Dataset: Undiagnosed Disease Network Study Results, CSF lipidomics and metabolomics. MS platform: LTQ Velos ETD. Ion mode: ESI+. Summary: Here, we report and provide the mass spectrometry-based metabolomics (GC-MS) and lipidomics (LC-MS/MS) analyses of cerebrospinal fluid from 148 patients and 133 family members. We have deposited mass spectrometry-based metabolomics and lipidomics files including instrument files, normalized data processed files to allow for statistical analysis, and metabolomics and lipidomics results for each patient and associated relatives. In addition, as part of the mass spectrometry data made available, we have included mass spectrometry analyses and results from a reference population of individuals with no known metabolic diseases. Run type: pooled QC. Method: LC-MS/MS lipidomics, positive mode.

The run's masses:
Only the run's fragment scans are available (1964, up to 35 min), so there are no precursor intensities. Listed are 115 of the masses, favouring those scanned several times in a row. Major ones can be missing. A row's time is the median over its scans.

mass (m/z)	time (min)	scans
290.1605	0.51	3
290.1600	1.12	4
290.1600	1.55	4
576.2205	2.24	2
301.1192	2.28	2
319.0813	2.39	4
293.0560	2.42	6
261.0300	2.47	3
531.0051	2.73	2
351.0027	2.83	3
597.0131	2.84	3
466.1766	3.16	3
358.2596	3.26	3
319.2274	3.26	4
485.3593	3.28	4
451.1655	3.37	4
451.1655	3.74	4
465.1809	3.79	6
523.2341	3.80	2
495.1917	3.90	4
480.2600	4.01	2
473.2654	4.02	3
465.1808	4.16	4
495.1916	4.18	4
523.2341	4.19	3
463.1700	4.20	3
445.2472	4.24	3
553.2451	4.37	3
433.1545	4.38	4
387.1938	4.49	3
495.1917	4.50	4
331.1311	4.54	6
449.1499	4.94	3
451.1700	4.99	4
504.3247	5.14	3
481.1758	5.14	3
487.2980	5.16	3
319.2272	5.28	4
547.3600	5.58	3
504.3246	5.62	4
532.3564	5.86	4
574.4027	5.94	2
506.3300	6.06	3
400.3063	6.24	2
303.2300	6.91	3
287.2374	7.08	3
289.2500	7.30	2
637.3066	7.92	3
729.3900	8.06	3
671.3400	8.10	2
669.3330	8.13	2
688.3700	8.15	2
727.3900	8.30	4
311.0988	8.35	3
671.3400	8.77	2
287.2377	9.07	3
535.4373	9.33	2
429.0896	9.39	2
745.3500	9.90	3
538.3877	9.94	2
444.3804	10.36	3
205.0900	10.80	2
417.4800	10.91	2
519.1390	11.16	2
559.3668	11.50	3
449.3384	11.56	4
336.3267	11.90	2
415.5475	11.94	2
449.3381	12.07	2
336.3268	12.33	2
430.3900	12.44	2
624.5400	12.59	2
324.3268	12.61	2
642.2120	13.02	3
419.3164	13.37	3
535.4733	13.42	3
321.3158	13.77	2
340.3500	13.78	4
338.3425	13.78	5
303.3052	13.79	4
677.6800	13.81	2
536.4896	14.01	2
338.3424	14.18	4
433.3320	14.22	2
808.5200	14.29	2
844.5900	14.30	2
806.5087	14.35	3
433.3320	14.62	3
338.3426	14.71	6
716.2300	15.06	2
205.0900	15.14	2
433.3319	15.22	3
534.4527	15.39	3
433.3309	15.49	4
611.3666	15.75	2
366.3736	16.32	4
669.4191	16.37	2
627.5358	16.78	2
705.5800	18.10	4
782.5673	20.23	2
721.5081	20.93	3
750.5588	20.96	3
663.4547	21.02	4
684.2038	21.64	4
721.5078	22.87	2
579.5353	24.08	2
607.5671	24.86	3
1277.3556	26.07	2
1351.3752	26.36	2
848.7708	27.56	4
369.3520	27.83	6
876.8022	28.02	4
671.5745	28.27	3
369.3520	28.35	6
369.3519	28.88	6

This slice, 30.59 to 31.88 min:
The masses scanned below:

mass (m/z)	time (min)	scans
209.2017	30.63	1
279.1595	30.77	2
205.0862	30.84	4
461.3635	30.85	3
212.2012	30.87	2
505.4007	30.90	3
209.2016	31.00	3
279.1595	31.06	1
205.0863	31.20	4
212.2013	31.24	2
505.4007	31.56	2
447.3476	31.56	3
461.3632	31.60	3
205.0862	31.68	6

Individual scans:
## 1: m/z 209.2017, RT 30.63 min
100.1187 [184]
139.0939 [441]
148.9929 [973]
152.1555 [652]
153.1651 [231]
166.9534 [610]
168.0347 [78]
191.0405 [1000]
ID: Likely siloxane background ion. This scan alone may not settle the call.

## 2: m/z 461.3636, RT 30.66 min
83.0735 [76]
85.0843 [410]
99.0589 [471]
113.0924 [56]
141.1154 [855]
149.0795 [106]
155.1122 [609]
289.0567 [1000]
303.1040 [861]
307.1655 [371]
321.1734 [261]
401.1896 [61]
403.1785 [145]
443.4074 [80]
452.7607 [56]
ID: Ion formula probably C29H49O4+. Another ion of the same compound would help confirm this. Much of the strong signal is not assigned to this ion.

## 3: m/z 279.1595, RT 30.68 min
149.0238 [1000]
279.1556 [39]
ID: Likely formula C16H22O4 ([M+H]+, ion C16H23O4+). Likely class: Benzene and substituted derivatives.
Candidates for C16H22O4 [M+H]+, with the chance of each: Dibutyl phthalate, CCCCOC(=O)c1ccccc1C(=O)OCCCC 30%; Diisobutyl phthalate, CC(C)COC(=O)c1ccccc1C(=O)OCC(C)C 5%; Octyl hydrogen phthalate, CCCCCCCCOC(=O)c1ccccc1C(=O)O 5%; something else 60%
Peak formulas, by exact mass: m/z 149.0238 C8H5O3+

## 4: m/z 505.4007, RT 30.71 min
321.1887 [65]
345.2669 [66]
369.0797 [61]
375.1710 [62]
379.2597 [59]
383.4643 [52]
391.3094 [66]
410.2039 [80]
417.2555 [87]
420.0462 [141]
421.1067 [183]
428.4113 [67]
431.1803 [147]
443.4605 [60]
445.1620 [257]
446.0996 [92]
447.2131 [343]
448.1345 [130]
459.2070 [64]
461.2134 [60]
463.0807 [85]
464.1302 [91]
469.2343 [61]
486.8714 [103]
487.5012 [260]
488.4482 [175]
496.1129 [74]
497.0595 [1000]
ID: Ion formula probably C30H53N2O4+. This scan alone may not settle the call.

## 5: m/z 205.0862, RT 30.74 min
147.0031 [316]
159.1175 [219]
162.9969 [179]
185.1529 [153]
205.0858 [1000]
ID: Ion formula C12H13O3+; adduct and structure open. This scan alone may not settle the call.

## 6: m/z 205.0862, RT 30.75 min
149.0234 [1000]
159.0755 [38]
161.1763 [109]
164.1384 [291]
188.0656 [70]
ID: Likely formula C12H12O3 ([M+H]+, ion C12H13O3+).
Candidates, with the chance of each: Monobutyl phthalate, CCCCOC(=O)c1ccccc1C(=O)O as [M+H-H2O]+ 12%; 5'-methylspiro[2-benzofuran-3,2'-oxolane]-1-one, CC1CCC2(OC(=O)c3ccccc32)O1 as [M+H]+ 3%; something else 85%
Peak formulas, by exact mass: m/z 149.0234 C8H5O3+ (C4H8 lost)

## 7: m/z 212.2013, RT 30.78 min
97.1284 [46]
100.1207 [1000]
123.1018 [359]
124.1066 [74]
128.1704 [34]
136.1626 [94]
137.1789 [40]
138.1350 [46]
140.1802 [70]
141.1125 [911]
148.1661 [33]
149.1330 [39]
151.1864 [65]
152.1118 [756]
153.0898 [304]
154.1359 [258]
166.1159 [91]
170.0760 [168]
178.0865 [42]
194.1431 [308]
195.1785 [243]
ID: Ion formula probably C13H26NO+.

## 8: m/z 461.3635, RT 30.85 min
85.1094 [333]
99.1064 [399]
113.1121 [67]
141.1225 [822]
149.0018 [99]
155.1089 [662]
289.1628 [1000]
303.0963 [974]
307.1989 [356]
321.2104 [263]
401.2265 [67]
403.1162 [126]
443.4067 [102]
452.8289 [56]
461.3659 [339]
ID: Ion formula probably C29H49O4+. Another ion of the same compound would help confirm this. Much of the strong signal is not assigned to this ion.

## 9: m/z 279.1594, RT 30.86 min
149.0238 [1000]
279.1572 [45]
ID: Likely formula C16H22O4 ([M+H]+, ion C16H23O4+). Likely class: Benzene and substituted derivatives.
Candidates for C16H22O4 [M+H]+, with the chance of each: Dibutyl phthalate, CCCCOC(=O)c1ccccc1C(=O)OCCCC 35%; Octyl hydrogen phthalate, CCCCCCCCOC(=O)c1ccccc1C(=O)O 6%; Diisobutyl phthalate, CC(C)COC(=O)c1ccccc1C(=O)OCC(C)C 6%; something else 53%
Peak formulas, by exact mass: m/z 149.0238 C8H5O3+; m/z 279.1572 C16H23O4+ (precursor)

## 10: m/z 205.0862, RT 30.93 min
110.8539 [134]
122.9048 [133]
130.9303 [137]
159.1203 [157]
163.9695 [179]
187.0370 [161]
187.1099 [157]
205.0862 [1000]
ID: Ion formula probably C12H13O3+. This scan alone may not settle the call.

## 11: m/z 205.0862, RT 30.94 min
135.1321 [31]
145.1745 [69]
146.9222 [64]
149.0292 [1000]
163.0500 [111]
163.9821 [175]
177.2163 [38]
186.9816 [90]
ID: Ion formula C12H13O3+; adduct and structure open. This scan alone may not settle the call. Much of the strong signal is not assigned to this ion.

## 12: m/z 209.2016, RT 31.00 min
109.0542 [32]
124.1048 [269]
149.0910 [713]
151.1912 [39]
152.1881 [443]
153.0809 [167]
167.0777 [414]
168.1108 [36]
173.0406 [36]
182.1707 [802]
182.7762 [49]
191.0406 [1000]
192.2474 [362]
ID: Likely siloxane background ion. This scan alone may not settle the call.

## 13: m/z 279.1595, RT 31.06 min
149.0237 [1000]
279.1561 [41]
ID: Likely formula C16H22O4 ([M+H]+, ion C16H23O4+). Likely class: Benzene and substituted derivatives.
Candidates for C16H22O4 [M+H]+, with the chance of each: Dibutyl phthalate, CCCCOC(=O)c1ccccc1C(=O)OCCCC 30%; Diisobutyl phthalate, CC(C)COC(=O)c1ccccc1C(=O)OCC(C)C 7%; Octyl hydrogen phthalate, CCCCCCCCOC(=O)c1ccccc1C(=O)O 6%; something else 57%
Peak formulas, by exact mass: m/z 149.0237 C8H5O3+

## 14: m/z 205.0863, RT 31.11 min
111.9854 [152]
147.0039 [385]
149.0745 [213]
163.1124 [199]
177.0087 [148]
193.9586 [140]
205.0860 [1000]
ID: Ion formula probably C12H13O3+. This scan alone may not settle the call.

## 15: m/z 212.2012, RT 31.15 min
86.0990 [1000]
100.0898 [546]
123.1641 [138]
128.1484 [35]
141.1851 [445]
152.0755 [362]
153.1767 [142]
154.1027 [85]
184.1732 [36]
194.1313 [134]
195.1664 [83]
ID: Ion formula probably C13H26NO+.

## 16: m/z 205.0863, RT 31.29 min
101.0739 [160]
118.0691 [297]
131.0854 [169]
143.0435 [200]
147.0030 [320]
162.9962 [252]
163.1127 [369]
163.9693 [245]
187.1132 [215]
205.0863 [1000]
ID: Ion formula probably C12H13O3+. This scan alone may not settle the call.

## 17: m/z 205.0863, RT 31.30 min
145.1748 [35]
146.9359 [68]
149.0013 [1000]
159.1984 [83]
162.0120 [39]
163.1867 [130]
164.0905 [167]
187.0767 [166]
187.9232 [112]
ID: Ion formula probably C12H13O3+. This scan alone may not settle the call. Much of the strong signal is not assigned to this ion.

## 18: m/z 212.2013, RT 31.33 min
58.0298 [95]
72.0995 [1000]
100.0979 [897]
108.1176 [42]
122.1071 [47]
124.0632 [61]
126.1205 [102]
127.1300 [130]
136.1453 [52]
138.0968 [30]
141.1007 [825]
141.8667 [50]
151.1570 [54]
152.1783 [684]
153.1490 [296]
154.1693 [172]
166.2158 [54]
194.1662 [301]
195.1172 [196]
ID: Ion formula probably C13H26NO+. This scan alone may not settle the call.

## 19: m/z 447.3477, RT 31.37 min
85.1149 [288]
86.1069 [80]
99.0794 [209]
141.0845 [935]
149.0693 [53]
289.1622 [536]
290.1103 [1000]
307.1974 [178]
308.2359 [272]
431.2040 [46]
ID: Ion formula probably C28H47O4+. This scan alone may not settle the call. Much of the strong signal is not assigned to this ion.

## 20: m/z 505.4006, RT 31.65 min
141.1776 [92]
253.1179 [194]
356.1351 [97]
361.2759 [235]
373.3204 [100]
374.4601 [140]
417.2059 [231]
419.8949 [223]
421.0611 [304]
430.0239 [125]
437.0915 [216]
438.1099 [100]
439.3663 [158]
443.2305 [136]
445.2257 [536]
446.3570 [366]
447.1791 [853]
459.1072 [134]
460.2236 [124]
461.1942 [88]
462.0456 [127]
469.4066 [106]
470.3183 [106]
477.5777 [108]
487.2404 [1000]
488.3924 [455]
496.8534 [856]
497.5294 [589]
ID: Ion formula probably C30H53N2O4+. This scan alone may not settle the call.

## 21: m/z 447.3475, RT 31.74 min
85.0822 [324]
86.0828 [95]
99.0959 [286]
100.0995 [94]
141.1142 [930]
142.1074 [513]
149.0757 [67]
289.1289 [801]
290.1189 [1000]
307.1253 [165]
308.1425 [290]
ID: Ion formula probably C28H47O4+. This scan alone may not settle the call. Much of the strong signal is not assigned to this ion.

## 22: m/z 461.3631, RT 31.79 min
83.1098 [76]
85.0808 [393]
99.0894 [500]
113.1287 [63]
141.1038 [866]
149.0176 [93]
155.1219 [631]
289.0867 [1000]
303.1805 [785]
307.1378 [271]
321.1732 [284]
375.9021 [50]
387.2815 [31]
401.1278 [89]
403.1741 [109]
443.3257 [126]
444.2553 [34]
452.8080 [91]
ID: Ion formula probably C29H49O4+. Another ion of the same compound would help confirm this. Much of the strong signal is not assigned to this ion.

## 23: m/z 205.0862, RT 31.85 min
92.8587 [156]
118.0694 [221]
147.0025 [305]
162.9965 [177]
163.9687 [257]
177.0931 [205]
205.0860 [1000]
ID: Ion formula probably C12H13O3+. This scan alone may not settle the call.

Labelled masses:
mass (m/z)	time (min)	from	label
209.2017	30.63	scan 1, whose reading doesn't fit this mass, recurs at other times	unknown (perhaps background, or a peak's tail)
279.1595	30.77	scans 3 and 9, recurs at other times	probably C16H22O4 [M+H]+ (perhaps background, or a peak's tail)
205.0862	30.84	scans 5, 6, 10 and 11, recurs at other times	probably C12H12O3 [M+H]+ (perhaps background, or a peak's tail)
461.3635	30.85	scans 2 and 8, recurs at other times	tentatively C29H49O4+ (the spectrum may be mixed) (perhaps background, or a peak's tail)
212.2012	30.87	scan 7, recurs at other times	tentatively C13H26NO+ (perhaps background, or a peak's tail)
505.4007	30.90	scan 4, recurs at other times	tentatively C30H53N2O4+ (perhaps background, or a peak's tail)
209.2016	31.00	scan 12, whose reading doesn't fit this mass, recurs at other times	unknown (perhaps background, or a peak's tail)
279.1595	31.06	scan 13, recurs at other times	probably C16H22O4 [M+H]+ (perhaps background, or a peak's tail)
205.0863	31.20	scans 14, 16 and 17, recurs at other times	tentatively C12H13O3+ (perhaps background, or a peak's tail)
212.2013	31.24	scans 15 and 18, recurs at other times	tentatively C13H26NO+ (perhaps background, or a peak's tail)
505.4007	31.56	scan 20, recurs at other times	tentatively C30H53N2O4+ (perhaps background, or a peak's tail)
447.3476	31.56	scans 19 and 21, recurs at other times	tentatively C28H47O4+ (the spectrum may be mixed) (perhaps background, or a peak's tail)
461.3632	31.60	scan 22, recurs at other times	tentatively C29H49O4+ (the spectrum may be mixed) (perhaps background, or a peak's tail)
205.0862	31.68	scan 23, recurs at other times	tentatively C12H13O3+ (perhaps background, or a peak's tail)